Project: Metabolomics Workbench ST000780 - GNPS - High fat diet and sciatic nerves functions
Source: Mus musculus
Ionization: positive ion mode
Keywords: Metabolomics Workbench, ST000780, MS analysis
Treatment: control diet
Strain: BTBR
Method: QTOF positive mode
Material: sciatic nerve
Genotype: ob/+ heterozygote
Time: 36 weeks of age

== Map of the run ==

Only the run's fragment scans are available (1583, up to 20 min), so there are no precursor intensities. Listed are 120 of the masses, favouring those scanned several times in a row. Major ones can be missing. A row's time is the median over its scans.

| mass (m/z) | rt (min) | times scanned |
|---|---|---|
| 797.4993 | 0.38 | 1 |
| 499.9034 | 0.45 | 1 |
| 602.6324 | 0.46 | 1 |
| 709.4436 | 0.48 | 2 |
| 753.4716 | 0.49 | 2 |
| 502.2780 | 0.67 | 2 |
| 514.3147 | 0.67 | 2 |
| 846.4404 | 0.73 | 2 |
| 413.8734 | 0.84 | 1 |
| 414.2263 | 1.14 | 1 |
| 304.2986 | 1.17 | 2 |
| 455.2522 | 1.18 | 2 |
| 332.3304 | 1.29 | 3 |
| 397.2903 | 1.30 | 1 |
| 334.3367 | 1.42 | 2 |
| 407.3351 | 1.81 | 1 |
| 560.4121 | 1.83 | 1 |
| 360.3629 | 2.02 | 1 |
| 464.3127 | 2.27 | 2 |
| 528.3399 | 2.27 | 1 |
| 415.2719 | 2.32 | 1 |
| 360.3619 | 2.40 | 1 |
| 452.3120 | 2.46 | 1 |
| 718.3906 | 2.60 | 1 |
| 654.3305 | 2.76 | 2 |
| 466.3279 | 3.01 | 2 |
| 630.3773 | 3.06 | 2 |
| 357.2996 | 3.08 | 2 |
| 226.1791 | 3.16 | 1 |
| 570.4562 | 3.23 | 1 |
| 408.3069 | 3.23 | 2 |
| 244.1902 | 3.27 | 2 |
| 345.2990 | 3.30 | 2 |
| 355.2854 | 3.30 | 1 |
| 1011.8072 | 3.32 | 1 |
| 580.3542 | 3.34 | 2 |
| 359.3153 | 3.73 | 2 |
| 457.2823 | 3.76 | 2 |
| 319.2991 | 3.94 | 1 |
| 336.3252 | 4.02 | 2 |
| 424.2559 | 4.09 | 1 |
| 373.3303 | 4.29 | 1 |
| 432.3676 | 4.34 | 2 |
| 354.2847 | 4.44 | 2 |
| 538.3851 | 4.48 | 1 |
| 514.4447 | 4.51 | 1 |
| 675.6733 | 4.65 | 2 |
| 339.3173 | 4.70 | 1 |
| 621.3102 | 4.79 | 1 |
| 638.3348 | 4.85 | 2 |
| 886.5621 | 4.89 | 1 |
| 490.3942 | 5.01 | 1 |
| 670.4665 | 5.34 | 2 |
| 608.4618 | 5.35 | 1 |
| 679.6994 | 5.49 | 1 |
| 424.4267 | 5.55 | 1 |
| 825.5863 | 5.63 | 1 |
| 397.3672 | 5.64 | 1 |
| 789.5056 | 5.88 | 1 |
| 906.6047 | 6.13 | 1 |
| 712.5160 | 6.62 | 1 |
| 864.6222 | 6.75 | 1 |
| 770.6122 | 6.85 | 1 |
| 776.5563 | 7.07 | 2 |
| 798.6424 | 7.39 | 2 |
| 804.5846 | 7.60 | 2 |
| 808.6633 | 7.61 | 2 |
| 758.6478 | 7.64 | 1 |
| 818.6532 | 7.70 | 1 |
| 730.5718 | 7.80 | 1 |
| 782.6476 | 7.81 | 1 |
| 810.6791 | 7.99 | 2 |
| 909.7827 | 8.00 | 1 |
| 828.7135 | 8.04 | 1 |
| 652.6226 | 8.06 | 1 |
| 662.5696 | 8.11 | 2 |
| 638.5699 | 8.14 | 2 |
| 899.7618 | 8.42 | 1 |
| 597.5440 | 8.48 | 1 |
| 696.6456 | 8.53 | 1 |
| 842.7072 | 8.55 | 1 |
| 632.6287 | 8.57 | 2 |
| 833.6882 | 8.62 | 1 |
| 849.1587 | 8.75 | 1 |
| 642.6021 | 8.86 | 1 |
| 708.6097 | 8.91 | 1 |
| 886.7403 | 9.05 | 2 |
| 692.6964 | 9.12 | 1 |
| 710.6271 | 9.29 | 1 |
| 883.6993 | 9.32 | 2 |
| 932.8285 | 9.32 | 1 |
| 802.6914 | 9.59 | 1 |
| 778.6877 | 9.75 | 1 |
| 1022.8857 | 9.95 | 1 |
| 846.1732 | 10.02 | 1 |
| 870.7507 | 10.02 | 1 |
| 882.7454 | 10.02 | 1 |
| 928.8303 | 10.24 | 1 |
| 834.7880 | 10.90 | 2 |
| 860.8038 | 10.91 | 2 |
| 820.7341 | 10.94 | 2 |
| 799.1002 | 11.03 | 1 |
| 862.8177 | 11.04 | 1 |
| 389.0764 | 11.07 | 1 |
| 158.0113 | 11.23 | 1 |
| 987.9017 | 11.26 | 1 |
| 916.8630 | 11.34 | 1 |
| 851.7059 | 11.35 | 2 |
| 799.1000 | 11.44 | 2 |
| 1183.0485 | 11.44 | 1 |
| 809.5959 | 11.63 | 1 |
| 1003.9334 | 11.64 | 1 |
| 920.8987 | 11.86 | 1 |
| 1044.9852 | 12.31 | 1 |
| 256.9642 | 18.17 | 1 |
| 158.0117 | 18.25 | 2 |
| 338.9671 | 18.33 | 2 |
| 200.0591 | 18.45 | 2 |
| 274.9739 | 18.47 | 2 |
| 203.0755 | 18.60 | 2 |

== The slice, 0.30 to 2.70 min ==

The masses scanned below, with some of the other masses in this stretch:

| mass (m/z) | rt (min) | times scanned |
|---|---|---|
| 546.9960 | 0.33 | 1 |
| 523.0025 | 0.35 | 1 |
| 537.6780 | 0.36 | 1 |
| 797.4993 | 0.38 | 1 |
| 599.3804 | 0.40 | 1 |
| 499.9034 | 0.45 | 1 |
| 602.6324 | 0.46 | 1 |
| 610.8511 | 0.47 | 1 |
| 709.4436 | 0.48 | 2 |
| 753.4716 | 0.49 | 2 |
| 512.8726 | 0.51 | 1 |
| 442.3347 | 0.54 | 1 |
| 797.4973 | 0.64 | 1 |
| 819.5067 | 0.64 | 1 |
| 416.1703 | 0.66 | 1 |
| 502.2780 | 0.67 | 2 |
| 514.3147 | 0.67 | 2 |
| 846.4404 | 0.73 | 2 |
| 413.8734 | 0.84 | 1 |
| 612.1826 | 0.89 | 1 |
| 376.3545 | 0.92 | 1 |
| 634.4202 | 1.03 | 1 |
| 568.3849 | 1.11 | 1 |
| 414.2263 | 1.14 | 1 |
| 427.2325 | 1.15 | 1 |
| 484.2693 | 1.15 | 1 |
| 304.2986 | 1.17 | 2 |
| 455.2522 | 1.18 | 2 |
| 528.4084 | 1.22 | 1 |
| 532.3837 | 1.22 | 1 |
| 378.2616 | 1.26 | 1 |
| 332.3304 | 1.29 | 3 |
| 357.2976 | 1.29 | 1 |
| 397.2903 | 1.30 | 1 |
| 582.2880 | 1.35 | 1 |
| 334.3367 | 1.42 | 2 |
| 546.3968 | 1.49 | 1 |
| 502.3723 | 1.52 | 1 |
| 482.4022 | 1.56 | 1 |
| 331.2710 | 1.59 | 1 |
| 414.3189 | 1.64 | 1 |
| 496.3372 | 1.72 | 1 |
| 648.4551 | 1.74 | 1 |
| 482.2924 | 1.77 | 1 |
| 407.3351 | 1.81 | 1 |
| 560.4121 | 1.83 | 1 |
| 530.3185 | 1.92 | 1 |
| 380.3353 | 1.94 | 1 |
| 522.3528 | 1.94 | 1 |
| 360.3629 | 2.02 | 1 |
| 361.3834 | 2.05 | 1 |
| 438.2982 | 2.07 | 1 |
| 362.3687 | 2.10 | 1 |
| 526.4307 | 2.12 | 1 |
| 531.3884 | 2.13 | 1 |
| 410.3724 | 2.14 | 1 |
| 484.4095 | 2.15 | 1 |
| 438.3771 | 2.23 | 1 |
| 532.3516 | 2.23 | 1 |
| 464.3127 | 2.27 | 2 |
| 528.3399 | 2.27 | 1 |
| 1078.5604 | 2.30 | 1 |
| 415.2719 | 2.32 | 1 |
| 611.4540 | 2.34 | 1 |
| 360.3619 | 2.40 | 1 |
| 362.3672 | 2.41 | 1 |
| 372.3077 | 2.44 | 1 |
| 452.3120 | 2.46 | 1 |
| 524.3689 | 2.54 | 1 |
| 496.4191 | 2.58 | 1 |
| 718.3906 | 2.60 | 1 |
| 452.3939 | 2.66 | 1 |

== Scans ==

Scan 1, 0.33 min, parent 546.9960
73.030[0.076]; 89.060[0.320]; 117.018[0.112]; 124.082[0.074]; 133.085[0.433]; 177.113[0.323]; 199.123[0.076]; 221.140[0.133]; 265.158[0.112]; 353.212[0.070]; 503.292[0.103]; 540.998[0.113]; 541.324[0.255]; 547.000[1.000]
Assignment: Low-mass fragments fit 89.060 C4H9O2+, 73.030 C3H5O2+. Possible markers: 89.060 (polyethylene glycol unit). No confident formula. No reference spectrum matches.

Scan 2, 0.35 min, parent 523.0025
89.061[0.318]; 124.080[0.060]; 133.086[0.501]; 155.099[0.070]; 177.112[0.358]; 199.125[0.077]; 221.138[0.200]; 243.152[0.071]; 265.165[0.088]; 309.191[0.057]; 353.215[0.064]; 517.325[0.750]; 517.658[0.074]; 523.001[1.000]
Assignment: Low-mass fragments fit 89.061 C4H9O2+. Possible markers: 89.061 (polyethylene glycol unit). No confident formula. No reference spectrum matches.

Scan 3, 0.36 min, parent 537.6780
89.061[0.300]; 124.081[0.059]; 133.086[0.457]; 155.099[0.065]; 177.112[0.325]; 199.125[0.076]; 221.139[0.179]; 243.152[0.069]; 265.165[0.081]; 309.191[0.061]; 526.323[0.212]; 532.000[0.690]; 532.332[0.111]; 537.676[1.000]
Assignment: Low-mass fragments fit 89.061 C4H9O2+. Possible markers: 89.061 (polyethylene glycol unit). No confident formula. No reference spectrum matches.

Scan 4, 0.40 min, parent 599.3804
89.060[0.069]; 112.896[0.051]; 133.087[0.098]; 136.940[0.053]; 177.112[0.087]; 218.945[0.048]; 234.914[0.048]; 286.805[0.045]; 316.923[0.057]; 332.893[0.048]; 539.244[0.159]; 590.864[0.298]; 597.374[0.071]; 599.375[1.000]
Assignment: Low-mass fragments fit 133.087 C6H13O3+, 89.060 C4H9O2+. Possible markers: 133.087 (polyethylene glycol unit), 89.060 (polyethylene glycol unit). No confident formula. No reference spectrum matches.

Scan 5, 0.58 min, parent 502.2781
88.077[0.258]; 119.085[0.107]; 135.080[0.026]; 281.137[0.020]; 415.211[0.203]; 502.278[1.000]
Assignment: Formula candidates: C28H40NO7+ 0.56. If C28H40NO7+: fragments: 415.211 C24H31O6+, 281.137 C15H21O5+, 135.080 C9H11O+, 119.085 C9H11+, 88.077 C4H10NO+. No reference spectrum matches.

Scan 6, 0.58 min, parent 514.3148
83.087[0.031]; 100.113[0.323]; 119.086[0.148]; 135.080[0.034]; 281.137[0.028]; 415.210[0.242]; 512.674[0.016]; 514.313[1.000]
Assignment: Formula candidates: C30H44NO6+ 0.65. If C30H44NO6+: assigned ions: 415.210 C24H31O6+, 281.137 C15H21O5+, 135.080 C9H11O+, 119.086 C9H11+, 100.113 C6H14N+, 83.087 C6H11+. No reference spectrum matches.

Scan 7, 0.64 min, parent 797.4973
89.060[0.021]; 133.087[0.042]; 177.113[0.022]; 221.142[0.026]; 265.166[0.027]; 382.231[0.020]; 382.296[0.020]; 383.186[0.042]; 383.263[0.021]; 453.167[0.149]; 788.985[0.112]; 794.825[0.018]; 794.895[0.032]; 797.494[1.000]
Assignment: Low-mass fragments fit 133.087 C6H13O3+, 89.060 C4H9O2+. Possible markers: 133.087 (polyethylene glycol unit). No confident formula. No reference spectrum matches.

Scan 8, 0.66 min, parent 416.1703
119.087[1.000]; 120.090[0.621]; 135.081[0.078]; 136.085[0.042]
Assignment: Low-mass fragments fit 135.081 C9H11O+, 119.087 C9H11+. No confident formula. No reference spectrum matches.

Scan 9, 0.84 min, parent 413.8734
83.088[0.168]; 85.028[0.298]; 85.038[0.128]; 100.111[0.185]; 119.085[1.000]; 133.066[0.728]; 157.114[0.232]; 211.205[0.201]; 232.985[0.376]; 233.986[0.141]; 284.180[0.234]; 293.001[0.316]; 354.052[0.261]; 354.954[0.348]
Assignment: Low-mass fragments fit 119.085 C9H11+, 85.028 C4H5O2+. No confident formula. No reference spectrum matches.

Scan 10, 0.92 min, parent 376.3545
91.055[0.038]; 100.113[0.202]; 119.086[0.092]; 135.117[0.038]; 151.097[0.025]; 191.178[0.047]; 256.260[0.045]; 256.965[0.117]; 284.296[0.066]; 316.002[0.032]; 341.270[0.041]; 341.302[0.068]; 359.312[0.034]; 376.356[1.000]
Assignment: Low-mass fragments fit 135.117 C10H15+, 119.086 C9H11+, 100.113 C6H14N+, 91.055 C7H7+. Possible markers: 91.055 (benzyl or tropylium). No confident formula. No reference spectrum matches.

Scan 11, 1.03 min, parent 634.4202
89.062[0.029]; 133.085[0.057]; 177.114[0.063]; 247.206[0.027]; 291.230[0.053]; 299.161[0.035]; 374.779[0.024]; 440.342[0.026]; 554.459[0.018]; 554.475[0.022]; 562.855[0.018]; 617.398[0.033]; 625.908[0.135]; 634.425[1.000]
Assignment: Precursor loses NH3 to 617.398, HPO3 to 554.459. No confident formula. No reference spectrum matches.

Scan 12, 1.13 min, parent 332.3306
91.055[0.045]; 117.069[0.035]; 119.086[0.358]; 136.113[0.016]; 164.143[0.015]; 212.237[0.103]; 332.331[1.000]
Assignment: [M]+ of C23H42N; probably dodecyl-[(4-ethylphenyl)methyl]-dimethylazanium, CCCCCCCCCCCC[N+](C)(C)Cc1ccc(CC)cc1 or a near isomer. Estimated probability 0.70. Likely class: Benzene and substituted derivatives.
Assigned peaks: 91.055 C7H7+ | 117.069 C9H9+ | 119.086 C9H11+ | 136.113 C9H14N+ (loss of C14H28) | 164.143 C11H18N+ (loss of C12H24) | 212.237 C14H30N+ (loss of C9H12) | 332.331 C23H42N+ (precursor)

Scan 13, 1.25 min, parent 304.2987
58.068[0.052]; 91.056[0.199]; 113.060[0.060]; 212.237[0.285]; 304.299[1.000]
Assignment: Composition C21H38N+; not identified further. This scan alone may not settle the call.

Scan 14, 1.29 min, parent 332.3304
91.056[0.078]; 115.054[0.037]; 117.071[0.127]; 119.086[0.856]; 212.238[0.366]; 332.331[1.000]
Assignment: [M]+ of C23H42N; probably dodecyl-[(4-ethylphenyl)methyl]-dimethylazanium, CCCCCCCCCCCC[N+](C)(C)Cc1ccc(CC)cc1 or a near isomer. Estimated probability 0.71.
Assigned peaks: 117.071 C9H9+ | 119.086 C9H11+ | 212.238 C14H30N+ (loss of C9H12) | 332.331 C23H42N+ (precursor)

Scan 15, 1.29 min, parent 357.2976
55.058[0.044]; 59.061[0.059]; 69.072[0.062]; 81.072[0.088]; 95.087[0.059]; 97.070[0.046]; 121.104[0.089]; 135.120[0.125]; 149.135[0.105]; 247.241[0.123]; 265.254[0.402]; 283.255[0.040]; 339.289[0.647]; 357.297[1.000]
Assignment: C21H40O4, seen as [M+H]+: MG 18:1.
Assigned peaks: 95.087 C7H11+ | 247.241 C18H31+ | 265.254 C18H33O+ (loss of C3H8O3) | 339.289 C21H39O3+ (loss of H2O) | 357.297 C21H41O4+ (precursor)

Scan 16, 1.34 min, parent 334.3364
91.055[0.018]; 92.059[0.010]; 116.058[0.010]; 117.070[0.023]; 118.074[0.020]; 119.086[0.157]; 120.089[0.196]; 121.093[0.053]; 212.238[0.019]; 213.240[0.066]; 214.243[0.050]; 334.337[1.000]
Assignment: Composition C23H42N+; not identified further. The selected precursor is its M+2 isotope peak.

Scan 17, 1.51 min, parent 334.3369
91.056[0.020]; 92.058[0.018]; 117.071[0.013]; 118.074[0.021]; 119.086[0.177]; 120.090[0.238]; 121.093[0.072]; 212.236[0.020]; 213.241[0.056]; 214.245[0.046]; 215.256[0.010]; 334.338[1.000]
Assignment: Tentative composition C23H42N+. The selected precursor is its M+2 isotope peak.

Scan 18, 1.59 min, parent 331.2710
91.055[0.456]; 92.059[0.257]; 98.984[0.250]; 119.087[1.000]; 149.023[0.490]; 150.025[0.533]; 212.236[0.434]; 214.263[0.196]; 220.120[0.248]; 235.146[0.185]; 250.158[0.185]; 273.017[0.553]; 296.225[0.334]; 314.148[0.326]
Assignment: Low-mass fragments fit 119.087 C9H11+, 91.055 C7H7+. Possible markers: 91.055 (benzyl or tropylium). No confident formula. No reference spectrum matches.

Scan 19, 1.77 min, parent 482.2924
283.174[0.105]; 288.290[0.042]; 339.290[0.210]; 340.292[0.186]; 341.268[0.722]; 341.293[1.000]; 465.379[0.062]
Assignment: Tentative composition C22H44NO10+. The call may need more than this one scan. Estimated probability 0.69.
Assigned peaks: 283.174 C12H27O7+ (loss of C10H17NO3) | 288.290 C17H38NO2+ (loss of C5H6O8) | 339.290 C21H39O3+ (loss of CH5NO7) | 341.268 C20H37O4+ (loss of C2H7NO6)

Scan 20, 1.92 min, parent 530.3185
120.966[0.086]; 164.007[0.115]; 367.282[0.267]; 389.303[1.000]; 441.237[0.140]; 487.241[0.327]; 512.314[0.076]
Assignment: Tentative composition C27H49NO7P+. This scan alone may not settle the call. Estimated probability 0.80.
Assigned peaks: 389.303 C25H41O3+ (loss of C2H8NO4P) | 512.314 C27H47NO6P+ (loss of H2O)

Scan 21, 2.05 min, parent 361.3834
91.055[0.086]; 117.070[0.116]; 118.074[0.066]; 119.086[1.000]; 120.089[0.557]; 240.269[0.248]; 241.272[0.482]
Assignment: Low-mass fragments fit 119.086 C9H11+, 117.070 C9H9+, 91.055 C7H7+. No confident formula. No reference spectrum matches.

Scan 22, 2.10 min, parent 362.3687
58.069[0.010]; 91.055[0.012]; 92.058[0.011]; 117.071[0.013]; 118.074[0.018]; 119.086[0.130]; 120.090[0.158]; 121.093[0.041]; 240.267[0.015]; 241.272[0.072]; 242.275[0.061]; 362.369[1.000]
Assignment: Low-mass fragments fit 119.086 C9H11+, 91.055 C7H7+. No confident formula. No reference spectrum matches.

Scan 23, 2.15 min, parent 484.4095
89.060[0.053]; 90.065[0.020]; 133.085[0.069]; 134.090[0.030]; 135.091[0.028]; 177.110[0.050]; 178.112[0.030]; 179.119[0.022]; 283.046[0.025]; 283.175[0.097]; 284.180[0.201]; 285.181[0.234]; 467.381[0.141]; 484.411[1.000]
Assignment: Tentative composition C25H56NO7+. The selected precursor is its M+2 isotope peak.

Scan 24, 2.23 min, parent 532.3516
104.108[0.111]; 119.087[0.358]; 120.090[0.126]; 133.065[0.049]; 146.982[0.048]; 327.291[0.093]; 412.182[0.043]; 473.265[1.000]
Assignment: Low-mass fragments fit 119.087 C9H11+, 104.108 C5H14NO+. Formula candidates: C33H46N3O3+ 0.09. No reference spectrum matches.

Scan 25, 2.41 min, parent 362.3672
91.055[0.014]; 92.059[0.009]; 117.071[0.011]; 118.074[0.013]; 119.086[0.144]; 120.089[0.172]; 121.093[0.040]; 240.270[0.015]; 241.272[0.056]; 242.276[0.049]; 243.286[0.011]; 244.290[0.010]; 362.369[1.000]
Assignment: Low-mass fragments fit 119.086 C9H11+, 117.071 C9H9+, 91.055 C7H7+. No confident formula. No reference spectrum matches.

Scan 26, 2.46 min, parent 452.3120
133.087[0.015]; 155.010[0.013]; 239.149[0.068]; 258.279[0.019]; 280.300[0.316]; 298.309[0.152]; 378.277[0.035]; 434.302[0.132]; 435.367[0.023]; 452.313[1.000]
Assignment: Lipid LPE O-17:1 (C22H46NO6P, [M+H]+); chains and positions are not fixed. Estimated probability 0.94.
Assigned peaks: 155.010 C3H8O5P+ | 258.279 C16H36NO+ (loss of C6H11O5P) | 280.300 C19H38N+ (loss of C3H9O6P) | 298.309 C19H40NO+ (loss of C3H7O5P) | 378.277 C19H41NO4P+ (loss of C3H6O2) | 434.302 C22H45NO5P+ (loss of H2O) | 452.313 C22H47NO6P+ (precursor)

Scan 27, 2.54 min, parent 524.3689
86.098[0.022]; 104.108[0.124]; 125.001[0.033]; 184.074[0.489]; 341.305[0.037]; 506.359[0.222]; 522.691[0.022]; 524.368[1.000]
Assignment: lysophosphatidylcholine; LPC 18:0; C26H54NO7P; [M+H]+.
Assigned peaks: 125.001 C2H6O4P+ | 184.074 C5H15NO4P+ | 341.305 C21H41O3+ (loss of C5H14NO4P) | 506.359 C26H53NO6P+ (loss of H2O) | 524.368 C26H55NO7P+ (precursor)

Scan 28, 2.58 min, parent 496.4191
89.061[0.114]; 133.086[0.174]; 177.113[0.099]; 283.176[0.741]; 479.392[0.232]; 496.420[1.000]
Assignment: Ion C26H58NO7+, likely [M+NH4]+ of C26H54O7; structure open. Estimated probability 0.99. Likely class: Organooxygen compounds.
Assigned peaks: 283.176 C12H27O7+ | 479.392 C26H55O7+ (loss of NH3) | 496.420 C26H58NO7+ (precursor)

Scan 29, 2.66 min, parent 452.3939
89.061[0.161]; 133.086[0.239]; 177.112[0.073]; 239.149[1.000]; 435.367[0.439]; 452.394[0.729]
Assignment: Ion C24H54NO6+, likely [M+NH4]+ of C24H50O6; structure open. Estimated probability 0.98.
Assigned peaks: 239.149 C10H23O6+ | 435.367 C24H51O6+ (loss of NH3) | 452.394 C24H54NO6+ (precursor)
Chance of each structure for C24H50O6 [M+NH4]+: CCCCCCCCCCCCCCOCCOCCOCCOCCOCCO, p=43% | CCCCCCCCCCCCC(C)OCCOCCOCCOCCOCCO (in silico), p=5% | something else, p=52%

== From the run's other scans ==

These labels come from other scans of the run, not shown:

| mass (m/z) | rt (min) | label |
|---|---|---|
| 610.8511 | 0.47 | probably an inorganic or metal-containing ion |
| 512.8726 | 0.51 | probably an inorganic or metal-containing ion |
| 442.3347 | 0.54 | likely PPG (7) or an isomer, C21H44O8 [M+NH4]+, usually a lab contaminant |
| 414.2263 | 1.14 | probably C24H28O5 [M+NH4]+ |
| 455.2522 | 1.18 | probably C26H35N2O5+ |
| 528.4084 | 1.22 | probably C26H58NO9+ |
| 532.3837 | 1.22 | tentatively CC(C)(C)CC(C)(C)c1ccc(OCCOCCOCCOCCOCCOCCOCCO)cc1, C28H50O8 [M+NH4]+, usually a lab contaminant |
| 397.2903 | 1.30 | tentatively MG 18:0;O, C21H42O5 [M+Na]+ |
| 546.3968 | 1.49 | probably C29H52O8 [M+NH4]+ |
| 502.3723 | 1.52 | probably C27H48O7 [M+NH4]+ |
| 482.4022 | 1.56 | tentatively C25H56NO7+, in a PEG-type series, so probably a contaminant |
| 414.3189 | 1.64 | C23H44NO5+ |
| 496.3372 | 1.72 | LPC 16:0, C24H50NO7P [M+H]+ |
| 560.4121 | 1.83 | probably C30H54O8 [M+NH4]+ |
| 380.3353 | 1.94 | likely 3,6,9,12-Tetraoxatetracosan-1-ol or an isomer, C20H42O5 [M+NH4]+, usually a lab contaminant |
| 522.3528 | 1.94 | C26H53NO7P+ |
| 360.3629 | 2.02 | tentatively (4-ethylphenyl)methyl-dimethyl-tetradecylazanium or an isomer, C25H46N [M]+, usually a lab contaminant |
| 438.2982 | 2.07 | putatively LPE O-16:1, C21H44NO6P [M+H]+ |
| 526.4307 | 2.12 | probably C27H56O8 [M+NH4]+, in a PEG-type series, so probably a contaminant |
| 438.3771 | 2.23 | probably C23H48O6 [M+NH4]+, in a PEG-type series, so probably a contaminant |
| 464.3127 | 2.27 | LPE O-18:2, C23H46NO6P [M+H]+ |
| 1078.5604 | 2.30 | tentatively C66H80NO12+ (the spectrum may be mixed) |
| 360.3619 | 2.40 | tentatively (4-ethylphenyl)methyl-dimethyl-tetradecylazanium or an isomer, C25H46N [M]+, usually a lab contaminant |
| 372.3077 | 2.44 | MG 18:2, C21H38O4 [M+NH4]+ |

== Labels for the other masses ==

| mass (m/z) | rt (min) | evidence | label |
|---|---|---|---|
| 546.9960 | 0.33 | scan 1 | not assigned |
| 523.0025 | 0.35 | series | probably a PEG-type polymer or detergent, one of a series 44.026 Da apart in neutral mass |
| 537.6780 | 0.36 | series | probably a PEG-type polymer or detergent, one of a series 44.026 Da apart in neutral mass |
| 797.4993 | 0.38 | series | probably a PEG-type polymer or detergent, one of a series 44.026 Da apart in neutral mass |
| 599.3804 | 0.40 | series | probably a PEG-type polymer or detergent, one of a series 44.026 Da apart in neutral mass |
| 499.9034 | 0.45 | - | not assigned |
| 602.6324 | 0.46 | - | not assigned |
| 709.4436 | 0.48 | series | probably a PEG-type polymer or detergent, one of a series 44.026 Da apart in neutral mass |
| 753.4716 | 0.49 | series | probably a PEG-type polymer or detergent, one of a series 44.026 Da apart in neutral mass |
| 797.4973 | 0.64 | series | probably a PEG-type polymer or detergent, one of a series 44.026 Da apart in neutral mass |
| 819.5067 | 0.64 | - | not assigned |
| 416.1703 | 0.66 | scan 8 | not assigned |
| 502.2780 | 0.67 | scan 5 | not assigned |
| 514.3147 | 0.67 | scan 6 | not assigned |
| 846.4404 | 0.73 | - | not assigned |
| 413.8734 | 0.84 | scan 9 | not assigned |
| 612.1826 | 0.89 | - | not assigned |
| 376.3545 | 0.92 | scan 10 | not assigned |
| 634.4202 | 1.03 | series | probably a PEG-type polymer or detergent, one of a series 44.026 Da apart in neutral mass |
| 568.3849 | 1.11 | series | probably a PEG-type polymer or detergent, one of a series 44.026 Da apart in neutral mass |
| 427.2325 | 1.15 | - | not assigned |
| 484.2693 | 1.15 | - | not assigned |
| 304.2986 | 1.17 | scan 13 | probably C21H38N+ |
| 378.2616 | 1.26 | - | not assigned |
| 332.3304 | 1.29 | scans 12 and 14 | likely dodecyl-[(4-ethylphenyl)methyl]-dimethylazanium or an isomer, C23H42N [M]+, usually a lab contaminant |
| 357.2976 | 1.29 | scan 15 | putatively MG 18:1, C21H40O4 [M+H]+ |
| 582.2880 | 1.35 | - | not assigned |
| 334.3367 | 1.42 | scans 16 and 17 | perhaps an isotope peak of C23H42N+ |
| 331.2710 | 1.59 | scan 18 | not assigned |
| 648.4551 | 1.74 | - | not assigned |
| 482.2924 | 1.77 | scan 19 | tentatively C22H44NO10+ |
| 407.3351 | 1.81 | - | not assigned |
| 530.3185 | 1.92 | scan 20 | tentatively C27H49NO7P+ |
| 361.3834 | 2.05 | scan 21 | not assigned |
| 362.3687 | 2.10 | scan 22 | not assigned |
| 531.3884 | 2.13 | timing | probably [M+Na]+ of the molecule that gives 526.4307 (C27H56O8), in a PEG-type series, so probably a contaminant |
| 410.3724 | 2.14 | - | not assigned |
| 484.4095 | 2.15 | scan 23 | perhaps an isotope peak of C25H56NO7+ |
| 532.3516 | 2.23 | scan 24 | not assigned |
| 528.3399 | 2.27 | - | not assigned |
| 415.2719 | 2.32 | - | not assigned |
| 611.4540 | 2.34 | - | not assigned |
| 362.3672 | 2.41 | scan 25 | not assigned |
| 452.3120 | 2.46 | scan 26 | LPE O-17:1, C22H46NO6P [M+H]+ |
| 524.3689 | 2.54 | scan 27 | LPC 18:0, C26H54NO7P [M+H]+ |
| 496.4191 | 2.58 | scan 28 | probably C26H54O7 [M+NH4]+, in a PEG-type series, so probably a contaminant |
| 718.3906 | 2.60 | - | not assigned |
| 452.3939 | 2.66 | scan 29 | probably C24H50O6 [M+NH4]+, in a PEG-type series, so probably a contaminant |

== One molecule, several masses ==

- At 2.12 min, 2 masses probably come from one molecule, C27H56O8, in a PEG-type series, so probably a contaminant: 526.4307 [M+NH4]+ and 531.3884 [M+Na]+.